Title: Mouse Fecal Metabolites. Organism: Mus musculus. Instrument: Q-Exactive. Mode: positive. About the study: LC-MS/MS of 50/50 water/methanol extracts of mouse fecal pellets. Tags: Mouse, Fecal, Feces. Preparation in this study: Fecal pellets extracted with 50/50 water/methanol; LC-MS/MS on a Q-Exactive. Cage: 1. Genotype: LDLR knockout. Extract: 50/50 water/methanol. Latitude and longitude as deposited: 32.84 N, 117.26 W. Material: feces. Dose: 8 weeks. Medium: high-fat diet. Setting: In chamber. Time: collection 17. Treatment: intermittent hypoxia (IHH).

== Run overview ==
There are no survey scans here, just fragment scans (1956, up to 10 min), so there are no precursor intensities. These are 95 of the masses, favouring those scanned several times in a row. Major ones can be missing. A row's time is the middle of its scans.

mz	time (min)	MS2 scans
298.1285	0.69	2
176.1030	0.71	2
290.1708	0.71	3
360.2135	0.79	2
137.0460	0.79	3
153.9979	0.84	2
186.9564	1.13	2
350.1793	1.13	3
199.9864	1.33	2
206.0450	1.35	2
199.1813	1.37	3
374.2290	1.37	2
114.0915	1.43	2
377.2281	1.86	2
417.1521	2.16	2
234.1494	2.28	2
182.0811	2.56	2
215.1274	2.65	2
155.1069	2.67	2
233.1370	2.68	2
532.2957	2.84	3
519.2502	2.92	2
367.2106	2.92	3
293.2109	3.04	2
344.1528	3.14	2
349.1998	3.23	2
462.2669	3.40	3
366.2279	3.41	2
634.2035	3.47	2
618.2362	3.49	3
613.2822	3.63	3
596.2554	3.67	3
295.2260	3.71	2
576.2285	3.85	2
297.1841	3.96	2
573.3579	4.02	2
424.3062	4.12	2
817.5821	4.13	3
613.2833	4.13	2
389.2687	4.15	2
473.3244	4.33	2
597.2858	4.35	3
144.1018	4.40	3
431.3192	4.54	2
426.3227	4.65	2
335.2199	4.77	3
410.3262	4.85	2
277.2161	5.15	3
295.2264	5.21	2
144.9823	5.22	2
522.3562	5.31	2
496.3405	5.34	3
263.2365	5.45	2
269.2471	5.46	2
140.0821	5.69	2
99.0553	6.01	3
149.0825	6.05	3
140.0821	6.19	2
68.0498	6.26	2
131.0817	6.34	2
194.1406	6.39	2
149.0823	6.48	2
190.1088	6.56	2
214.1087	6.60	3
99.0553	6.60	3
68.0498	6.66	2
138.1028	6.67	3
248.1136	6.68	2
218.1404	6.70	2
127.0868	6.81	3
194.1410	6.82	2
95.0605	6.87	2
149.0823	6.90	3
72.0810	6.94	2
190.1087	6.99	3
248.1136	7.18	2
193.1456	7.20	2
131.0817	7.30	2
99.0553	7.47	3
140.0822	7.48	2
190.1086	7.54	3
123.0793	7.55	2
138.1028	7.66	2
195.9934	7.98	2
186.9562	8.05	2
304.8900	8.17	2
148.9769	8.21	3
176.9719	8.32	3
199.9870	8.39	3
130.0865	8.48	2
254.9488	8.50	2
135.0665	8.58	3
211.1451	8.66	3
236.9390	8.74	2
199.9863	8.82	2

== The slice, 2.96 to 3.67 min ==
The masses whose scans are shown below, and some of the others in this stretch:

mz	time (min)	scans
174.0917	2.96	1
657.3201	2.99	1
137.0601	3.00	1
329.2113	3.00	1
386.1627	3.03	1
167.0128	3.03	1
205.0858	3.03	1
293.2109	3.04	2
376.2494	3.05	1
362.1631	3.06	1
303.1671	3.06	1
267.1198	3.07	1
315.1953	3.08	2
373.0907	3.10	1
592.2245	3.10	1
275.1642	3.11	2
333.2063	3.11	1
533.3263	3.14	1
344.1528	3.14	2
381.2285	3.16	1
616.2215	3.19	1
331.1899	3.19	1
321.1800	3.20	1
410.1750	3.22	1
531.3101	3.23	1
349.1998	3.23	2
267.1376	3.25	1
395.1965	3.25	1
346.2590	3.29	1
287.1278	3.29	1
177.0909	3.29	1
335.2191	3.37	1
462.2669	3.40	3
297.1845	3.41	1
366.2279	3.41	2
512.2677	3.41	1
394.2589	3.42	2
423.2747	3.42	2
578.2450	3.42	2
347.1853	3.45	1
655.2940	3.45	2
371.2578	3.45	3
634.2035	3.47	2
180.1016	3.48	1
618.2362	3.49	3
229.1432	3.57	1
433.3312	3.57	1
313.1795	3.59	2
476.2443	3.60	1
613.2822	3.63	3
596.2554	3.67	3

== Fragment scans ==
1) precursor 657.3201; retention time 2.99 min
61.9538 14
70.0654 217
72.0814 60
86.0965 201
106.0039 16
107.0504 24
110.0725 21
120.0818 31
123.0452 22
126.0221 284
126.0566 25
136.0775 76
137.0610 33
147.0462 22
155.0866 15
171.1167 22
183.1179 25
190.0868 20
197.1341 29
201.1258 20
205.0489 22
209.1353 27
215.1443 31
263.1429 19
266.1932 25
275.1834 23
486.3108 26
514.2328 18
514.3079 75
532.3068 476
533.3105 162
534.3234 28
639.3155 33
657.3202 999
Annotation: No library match. Formula: undetermined. Fragments with one fitting formula: 120.0818 C8H10N+, 86.0965 C5H12N+, 72.0814 C4H10N+, 70.0654 C4H8N+.

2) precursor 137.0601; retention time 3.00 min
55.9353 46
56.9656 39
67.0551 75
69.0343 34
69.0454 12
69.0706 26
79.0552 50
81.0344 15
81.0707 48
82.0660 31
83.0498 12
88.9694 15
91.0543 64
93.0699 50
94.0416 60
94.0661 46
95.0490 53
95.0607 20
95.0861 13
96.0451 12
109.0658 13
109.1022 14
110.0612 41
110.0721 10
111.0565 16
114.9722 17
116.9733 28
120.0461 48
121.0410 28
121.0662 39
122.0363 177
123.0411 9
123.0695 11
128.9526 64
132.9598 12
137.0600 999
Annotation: The ion is C8H9O2+. Confidence 0.98.
Annotated peaks: 67.0551: C5H7+ (loss of C3H2O2); 69.0343: C4H5O+ (loss of C4H4O); 79.0552: C6H7+ (loss of C2H2O2); 81.0344: C5H5O+ (loss of C3H4O); 81.0707: C6H9+ (loss of C2O2); 83.0498: C5H7O+ (loss of C3H2O); 91.0543: C7H7+ (loss of CH2O2); 93.0699: C7H9+ (loss of CO2); 94.0416: C6H6O+•; 95.0490: C6H7O+ (loss of C2H2O); 109.0658: C7H9O+ (loss of CO); 122.0363: C7H6O2+•; 137.0600: C8H9O2+ precursor

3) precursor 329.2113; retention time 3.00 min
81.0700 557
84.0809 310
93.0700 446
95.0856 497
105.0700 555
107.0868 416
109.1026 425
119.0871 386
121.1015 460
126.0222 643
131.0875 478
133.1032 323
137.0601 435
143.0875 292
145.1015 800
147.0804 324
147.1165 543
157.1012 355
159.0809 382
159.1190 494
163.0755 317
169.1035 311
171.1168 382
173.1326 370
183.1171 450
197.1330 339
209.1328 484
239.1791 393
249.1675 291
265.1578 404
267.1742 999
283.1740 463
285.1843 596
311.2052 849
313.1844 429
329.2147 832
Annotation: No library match. Formula: undetermined. Fragments with one fitting formula: 173.1326 C13H17+, 171.1168 C13H15+, 157.1012 C12H13+, 147.1165 C11H15+, 145.1015 C11H13+, 121.1015 C9H13+, 105.0700 C8H9+, 95.0856 C7H11+, 93.0700 C7H9+, 84.0809 C5H10N+, 81.0700 C6H9+.

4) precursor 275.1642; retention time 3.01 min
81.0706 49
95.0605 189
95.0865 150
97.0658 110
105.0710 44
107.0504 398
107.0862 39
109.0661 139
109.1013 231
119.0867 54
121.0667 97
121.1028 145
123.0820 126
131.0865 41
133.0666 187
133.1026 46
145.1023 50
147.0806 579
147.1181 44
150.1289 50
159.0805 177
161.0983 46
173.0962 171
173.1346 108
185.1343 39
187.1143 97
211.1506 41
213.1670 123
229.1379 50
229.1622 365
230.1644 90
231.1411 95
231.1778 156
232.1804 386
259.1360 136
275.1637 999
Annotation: The ion is C17H23O3+. This scan alone may not settle the call.

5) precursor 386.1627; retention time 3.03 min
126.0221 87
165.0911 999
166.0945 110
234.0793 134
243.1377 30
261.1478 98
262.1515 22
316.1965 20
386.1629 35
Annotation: Tentatively alpha-CEHC taurine, Cc1c(C)c2c(c(C)c1O)CCC(C)(CCC(=O)NCCS(=O)(=O)O)O2 (C18H27NO6S, [M+H]+). Confidence 0.68. Likely class: Benzopyrans.
Candidates for C18H27NO6S [M+H]+, with the chance of each: alpha-CEHC taurine, Cc1c(C)c2c(c(C)c1O)CCC(C)(CCC(=O)NCCS(=O)(=O)O)O2 (68%); something else (32%)
Annotated peaks: 126.0221: C2H8NO3S+; 165.0911: C10H13O2+; 234.0793: C9H16NO4S+; 261.1478: C16H21O3+; 386.1629: C18H28NO6S+ precursor

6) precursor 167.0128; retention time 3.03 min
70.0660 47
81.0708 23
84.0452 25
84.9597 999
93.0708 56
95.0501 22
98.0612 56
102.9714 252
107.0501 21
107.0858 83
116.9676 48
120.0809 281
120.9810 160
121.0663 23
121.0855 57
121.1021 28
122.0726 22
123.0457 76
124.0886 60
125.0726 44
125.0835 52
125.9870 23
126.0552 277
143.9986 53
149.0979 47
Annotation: Likely calcium adduct ion: CaC5H7N2O2+. This scan alone may not settle the call. Confidence 0.84.

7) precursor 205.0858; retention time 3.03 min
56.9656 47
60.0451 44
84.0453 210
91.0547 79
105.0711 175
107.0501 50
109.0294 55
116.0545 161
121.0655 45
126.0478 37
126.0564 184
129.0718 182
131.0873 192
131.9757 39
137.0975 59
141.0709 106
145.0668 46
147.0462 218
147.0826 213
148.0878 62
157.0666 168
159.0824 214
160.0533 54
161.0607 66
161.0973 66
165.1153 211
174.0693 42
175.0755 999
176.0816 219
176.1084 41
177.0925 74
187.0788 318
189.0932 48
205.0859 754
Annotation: Ion formula probably C12H13O3+. The call may need more than this one scan.

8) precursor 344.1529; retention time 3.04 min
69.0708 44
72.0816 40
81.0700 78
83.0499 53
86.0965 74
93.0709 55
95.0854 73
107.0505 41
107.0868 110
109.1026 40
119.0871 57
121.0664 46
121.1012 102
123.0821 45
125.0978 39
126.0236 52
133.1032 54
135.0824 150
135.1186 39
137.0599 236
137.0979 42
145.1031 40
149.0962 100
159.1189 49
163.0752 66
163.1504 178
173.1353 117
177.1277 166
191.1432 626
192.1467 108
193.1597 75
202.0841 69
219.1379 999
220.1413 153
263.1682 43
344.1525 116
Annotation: The ion is C16H26NO5S+. Confidence 0.92.
Annotated peaks: 69.0708: C5H9+; 72.0816: C4H10N+; 81.0700: C6H9+; 83.0499: C5H7O+; 86.0965: C5H12N+; 93.0709: C7H9+; 95.0854: C7H11+; 121.1012: C9H13+; 137.0599: C8H9O2+; 149.0962: C10H13O+; 163.0752: C10H11O2+; 173.1353: C10H21S+; 177.1277: C12H17O+; 191.1432: C13H19O+; 193.1597: C13H21O+; 219.1379: C14H19O2+; 344.1525: C16H26NO5S+ precursor

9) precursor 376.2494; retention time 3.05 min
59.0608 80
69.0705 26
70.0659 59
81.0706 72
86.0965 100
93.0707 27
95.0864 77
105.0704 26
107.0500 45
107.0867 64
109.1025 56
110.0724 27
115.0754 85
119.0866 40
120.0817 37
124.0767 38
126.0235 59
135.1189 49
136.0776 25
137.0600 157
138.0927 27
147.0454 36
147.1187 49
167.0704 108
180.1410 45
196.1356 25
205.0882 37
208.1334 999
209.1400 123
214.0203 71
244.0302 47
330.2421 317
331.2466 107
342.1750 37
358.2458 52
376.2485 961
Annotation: Likely formula C22H33NO4 ([M+H]+, ion C22H34NO4+). Confidence 0.88.
Candidates for C22H33NO4 [M+H]+, with the chance of each: CC1(C(=O)O)CCCC2(C)C1CCC1(C)C3=C(CCC12)CN(CCO)C3=O (in silico) (12%); CC1(C(=O)O)CCCC2(C)C1CCC1(C)C3=C(CCC12)C(=O)N(CCO)C3 (in silico) (3%); something else (85%)
Annotated peaks: 70.0659: C4H8N+; 81.0706: C6H9+; 86.0965: C5H12N+; 95.0864: C7H11+; 107.0500: C7H7O+; 115.0754: C6H11O2+; 137.0600: C8H9O2+; 167.0704: C9H11O3+; 208.1334: C12H18NO2+; 209.1400: C12H19NO2+•; 330.2421: C21H32NO2+ (loss of CH2O2); 376.2485: C22H34NO4+ precursor

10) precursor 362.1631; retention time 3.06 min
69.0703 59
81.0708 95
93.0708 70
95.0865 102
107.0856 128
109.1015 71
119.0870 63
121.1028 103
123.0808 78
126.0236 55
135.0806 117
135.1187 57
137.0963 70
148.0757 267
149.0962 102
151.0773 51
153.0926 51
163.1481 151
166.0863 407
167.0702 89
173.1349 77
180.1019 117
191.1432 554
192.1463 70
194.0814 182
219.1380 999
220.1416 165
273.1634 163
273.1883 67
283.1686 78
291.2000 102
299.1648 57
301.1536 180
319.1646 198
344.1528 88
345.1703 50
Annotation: Ion formula probably C16H28NO6S+. Another ion of the same compound would help confirm this. Confidence 0.50.
Annotated peaks: 69.0703: C5H9+; 81.0708: C6H9+; 93.0708: C7H9+; 95.0865: C7H11+; 107.0856: C8H11+; 109.1015: C8H13+; 123.0808: C8H11O+; 135.0806: C9H11O+; 137.0963: C9H13O+; 148.0757: C9H10NO+; 149.0962: C10H13O+; 163.1481: C12H19+; 166.0863: C9H12NO2+; 167.0702: C9H11O3+; 173.1349: C10H21S+; 180.1019: C10H14NO2+; 191.1432: C13H19O+; 194.0814: C10H12NO3+; 219.1380: C14H19O2+; 301.1536: C14H23NO6+•; 344.1528: C16H26NO5S+ (loss of H2O)

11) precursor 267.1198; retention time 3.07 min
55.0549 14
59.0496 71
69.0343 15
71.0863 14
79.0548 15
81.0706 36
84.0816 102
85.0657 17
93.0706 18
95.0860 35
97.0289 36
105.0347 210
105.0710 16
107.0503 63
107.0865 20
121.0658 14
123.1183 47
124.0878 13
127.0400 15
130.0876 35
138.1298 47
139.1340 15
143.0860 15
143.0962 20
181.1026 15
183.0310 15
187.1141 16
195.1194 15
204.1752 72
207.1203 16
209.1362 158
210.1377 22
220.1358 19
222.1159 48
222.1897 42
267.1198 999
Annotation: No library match. Formula: undetermined. Fragments with one fitting formula: 143.0860 C11H11+, 127.0400 C6H7O3+, 107.0865 C8H11+, 97.0289 C5H5O2+, 95.0860 C7H11+, 93.0706 C7H9+, 85.0657 C5H9O+, 81.0706 C6H9+, 79.0548 C6H7+, 71.0863 C5H11+, 69.0343 C4H5O+, 59.0496 C3H7O+, 55.0549 C4H7+.

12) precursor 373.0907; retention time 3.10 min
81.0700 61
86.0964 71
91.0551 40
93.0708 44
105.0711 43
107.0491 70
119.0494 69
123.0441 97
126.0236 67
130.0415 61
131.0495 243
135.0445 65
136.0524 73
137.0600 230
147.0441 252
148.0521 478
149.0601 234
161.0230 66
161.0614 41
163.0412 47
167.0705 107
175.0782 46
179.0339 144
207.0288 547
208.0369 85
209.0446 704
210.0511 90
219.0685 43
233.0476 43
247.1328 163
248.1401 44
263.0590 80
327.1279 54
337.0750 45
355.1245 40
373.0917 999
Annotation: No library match. Formula candidates: C13H18N4O7P+ 0.11. Fragments with one fitting formula: 93.0708 C7H9+, 91.0551 C7H7+, 86.0964 C5H12N+, 81.0700 C6H9+.

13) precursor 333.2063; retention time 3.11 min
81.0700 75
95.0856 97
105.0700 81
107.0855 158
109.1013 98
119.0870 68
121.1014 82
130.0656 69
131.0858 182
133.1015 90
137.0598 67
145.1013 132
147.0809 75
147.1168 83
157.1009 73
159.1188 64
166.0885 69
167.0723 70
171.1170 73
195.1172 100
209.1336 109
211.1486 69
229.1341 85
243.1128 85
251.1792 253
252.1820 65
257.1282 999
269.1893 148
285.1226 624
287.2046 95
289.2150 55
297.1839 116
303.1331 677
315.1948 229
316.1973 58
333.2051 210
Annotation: Likely formula C20H28O4 ([M+H]+, ion C20H29O4+). Much of the strong signal is not assigned to this ion.

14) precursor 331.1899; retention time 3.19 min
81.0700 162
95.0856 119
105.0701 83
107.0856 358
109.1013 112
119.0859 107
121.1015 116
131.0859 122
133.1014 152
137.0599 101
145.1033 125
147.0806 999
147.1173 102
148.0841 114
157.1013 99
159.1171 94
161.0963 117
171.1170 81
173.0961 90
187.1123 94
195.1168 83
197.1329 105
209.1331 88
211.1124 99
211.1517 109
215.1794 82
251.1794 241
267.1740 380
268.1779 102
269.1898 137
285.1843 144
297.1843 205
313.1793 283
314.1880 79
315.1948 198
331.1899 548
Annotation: Likely formula C20H26O4 ([M+H]+, ion C20H27O4+). Confidence 0.83.
Candidates for C20H26O4 [M+H]+, with the chance of each: 15-Hydroxy-7-oxodehydroabietic acid, CC(C)(O)c1ccc2c(c1)C(=O)CC1C(C)(C(=O)O)CCCC21C (14%); something else (86%)
Annotated peaks: 81.0700: C6H9+; 95.0856: C7H11+; 105.0701: C8H9+; 107.0856: C8H11+; 109.1013: C8H13+; 119.0859: C9H11+; 121.1015: C9H13+; 131.0859: C10H11+; 133.1014: C10H13+; 137.0599: C8H9O2+; 147.0806: C10H11O+; 147.1173: C11H15+; 157.1013: C12H13+; 159.1171: C12H15+; 161.0963: C11H13O+; 171.1170: C13H15+; 173.0961: C12H13O+; 187.1123: C13H15O+; 195.1168: C15H15+; 197.1329: C15H17+; 209.1331: C16H17+; 211.1124: C15H15O+; 215.1794: C16H23+; 251.1794: C19H23+ (loss of CH4O4); 267.1740: C19H23O+ (loss of CH2O2 + H2O); 269.1898: C19H25O+ (loss of CH2O3); 285.1843: C19H25O2+ (loss of CH2O2); 313.1793: C20H25O3+ (loss of H2O); 331.1899: C20H27O4+ precursor

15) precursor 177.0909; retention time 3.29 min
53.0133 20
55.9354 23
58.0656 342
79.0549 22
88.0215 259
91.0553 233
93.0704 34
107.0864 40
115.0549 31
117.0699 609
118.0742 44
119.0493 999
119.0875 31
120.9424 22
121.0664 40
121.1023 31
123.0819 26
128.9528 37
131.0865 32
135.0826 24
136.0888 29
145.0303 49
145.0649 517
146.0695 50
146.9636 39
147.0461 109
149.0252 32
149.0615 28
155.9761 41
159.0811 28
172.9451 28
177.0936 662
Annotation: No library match. Formula: undetermined. Neutral losses: CH4O to 145.0649, C2H4O2 to 117.0699. Fragments with one fitting formula: 117.0699 C9H9+, 91.0553 C7H7+, 58.0656 C3H8N+.

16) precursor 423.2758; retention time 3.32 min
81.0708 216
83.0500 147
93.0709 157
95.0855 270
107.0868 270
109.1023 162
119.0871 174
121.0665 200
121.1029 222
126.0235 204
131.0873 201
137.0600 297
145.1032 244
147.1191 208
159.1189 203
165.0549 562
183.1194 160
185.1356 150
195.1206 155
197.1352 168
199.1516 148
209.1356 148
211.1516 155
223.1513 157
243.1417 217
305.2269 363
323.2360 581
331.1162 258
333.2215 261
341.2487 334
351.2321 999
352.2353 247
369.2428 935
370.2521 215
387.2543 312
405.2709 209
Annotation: Likely formula C24H38O6 ([M+H]+, ion C24H39O6+). Confidence 0.97. Likely class: Steroids and steroid derivatives.
Candidates for C24H38O6 [M+H]+, with the chance of each: CC(CCC(=O)O)C1CCC2C3C(=O)C(O)C4CC(O)CCC4(C)C3CC(O)C12C (9%); CC(CCC(=O)O)C1CCC2C3C(O)CC4CC(O)CCC4(C)C3C(=O)C(O)C12C (8%); something else (83%)
Annotated peaks: 81.0708: C6H9+; 83.0500: C5H7O+; 93.0709: C7H9+; 95.0855: C7H11+; 137.0600: C8H9O2+; 165.0549: C9H9O3+; 305.2269: C23H29+; 323.2360: C23H31O+; 333.2215: C24H29O+; 341.2487: C23H33O2+; 351.2321: C24H31O2+; 369.2428: C24H33O3+ (loss of 3 H2O); 370.2521: C24H34O3+•; 387.2543: C24H35O4+ (loss of 2 H2O)

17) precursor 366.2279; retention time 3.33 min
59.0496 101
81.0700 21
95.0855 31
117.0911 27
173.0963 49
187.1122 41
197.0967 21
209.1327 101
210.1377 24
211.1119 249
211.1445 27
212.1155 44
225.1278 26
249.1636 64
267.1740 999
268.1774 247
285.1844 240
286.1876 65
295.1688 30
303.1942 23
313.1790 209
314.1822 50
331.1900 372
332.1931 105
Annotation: Likely formula C20H28O5 ([M+NH4]+, ion C20H32NO5+). Confidence 0.95. Likely class: Prenol lipids.
Annotated peaks: 59.0496: C3H7O+; 173.0963: C12H13O+; 187.1122: C13H15O+; 249.1636: C19H21+; 267.1740: C19H23O+; 285.1844: C19H25O2+; 313.1790: C20H25O3+ (loss of 2 H2O + NH3); 331.1900: C20H27O4+ (loss of H2O + NH3)

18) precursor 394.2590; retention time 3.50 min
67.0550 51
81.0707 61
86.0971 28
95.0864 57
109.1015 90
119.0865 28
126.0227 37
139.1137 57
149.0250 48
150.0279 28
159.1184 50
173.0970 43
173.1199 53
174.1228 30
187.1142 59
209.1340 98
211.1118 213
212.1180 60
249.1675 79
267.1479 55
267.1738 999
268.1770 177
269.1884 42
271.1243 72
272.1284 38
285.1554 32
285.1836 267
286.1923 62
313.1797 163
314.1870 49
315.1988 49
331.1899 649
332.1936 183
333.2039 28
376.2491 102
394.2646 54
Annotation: The ion is C22H36NO5+. Confidence 0.99. Likely class: Prenol lipids.
Annotated peaks: 67.0550: C5H7+; 81.0707: C6H9+; 95.0864: C7H11+; 109.1015: C8H13+; 173.0970: C12H13O+; 211.1118: C15H15O+; 267.1738: C19H23O+; 285.1836: C19H25O2+; 313.1797: C20H25O3+; 331.1899: C20H27O4+; 376.2491: C22H34NO4+ (loss of H2O)

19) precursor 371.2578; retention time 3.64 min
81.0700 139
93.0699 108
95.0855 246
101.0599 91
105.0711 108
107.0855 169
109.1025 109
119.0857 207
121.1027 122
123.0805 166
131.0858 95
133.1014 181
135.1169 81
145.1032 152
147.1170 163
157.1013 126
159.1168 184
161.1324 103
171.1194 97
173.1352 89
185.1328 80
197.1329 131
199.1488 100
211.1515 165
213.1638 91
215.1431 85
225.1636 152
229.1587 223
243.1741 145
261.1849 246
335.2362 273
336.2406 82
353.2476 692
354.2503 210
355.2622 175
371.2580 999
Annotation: The ion is C24H35O3+. Confidence 1.00. Likely class: Steroids and steroid derivatives. Possibly formed in the source.
Annotated peaks: 81.0700: C6H9+; 93.0699: C7H9+; 95.0855: C7H11+; 101.0599: C5H9O2+; 107.0855: C8H11+; 119.0857: C9H11+; 123.0805: C8H11O+; 131.0858: C10H11+; 133.1014: C10H13+; 135.1169: C10H15+; 147.1170: C11H15+; 157.1013: C12H13+; 159.1168: C12H15+; 161.1324: C12H17+; 185.1328: C14H17+; 197.1329: C15H17+; 199.1488: C15H19+; 213.1638: C16H21+; 215.1431: C15H19O+; 225.1636: C17H21+; 229.1587: C16H21O+; 243.1741: C17H23O+; 261.1849: C17H25O2+; 335.2362: C24H31O+ (loss of 2 H2O); 353.2476: C24H33O2+ (loss of H2O); 371.2580: C24H35O3+ precursor

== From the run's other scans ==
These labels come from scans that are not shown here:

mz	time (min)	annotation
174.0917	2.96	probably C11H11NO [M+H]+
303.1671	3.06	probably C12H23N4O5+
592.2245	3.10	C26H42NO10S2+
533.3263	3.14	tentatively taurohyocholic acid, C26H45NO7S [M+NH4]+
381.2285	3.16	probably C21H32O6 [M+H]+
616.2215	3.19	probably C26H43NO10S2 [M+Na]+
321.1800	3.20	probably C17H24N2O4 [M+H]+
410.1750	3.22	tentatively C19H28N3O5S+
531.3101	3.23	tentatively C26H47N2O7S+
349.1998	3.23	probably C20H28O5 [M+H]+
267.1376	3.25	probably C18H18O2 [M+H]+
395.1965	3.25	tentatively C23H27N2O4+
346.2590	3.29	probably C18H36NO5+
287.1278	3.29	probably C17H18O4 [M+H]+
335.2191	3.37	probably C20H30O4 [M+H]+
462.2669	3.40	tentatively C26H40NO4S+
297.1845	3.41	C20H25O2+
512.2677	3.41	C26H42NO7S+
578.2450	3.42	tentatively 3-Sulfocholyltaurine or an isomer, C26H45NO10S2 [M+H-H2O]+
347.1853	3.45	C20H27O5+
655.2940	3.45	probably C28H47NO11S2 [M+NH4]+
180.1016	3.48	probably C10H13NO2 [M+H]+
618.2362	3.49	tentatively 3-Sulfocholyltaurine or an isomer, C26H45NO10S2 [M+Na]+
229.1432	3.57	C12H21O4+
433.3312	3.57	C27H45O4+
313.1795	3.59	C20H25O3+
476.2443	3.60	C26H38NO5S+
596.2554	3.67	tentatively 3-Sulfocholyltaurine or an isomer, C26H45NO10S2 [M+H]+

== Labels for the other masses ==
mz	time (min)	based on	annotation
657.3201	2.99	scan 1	unknown
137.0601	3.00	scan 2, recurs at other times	C8H9O2+ (perhaps background, or a peak's tail)
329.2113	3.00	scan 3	unknown
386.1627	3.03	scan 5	tentatively alpha-CEHC taurine, C18H27NO6S [M+H]+
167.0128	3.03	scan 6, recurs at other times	probably a calcium adduct ion (perhaps background, or a peak's tail)
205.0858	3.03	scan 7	tentatively C12H13O3+
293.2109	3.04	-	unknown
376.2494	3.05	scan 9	probably C22H33NO4 [M+H]+
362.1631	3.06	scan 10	tentatively C16H28NO6S+
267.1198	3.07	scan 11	unknown
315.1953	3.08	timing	probably [M+H-H2O]+ of the molecule that gives 333.2063 (C20H28O4)
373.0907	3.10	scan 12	unknown
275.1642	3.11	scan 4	probably C17H23O3+
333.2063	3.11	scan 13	probably C20H28O4 [M+H]+ (the spectrum may be mixed)
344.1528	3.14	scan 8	C16H26NO5S+
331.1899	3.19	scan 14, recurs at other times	probably C20H26O4 [M+H]+ (perhaps background, or a peak's tail)
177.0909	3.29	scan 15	unknown
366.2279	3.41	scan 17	probably C20H28O5 [M+NH4]+
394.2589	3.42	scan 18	C22H36NO5+
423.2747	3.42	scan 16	probably C24H38O6 [M+H]+
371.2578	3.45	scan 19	C24H35O3+
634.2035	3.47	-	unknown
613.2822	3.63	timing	probably [M+NH4]+ of the molecule that gives 596.2554 (tentatively 3-Sulfocholyltaurine or an isomer)

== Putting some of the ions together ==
- At 3.11 min, 2 masses probably come from one molecule, C20H28O4: 333.2063 [M+H]+ and 315.1953 [M+H-H2O]+.
- At 3.67 min, 2 masses probably come from one molecule, tentatively 3-Sulfocholyltaurine or an isomer (C26H45NO10S2): 596.2554 [M+H]+ and 613.2822 [M+NH4]+.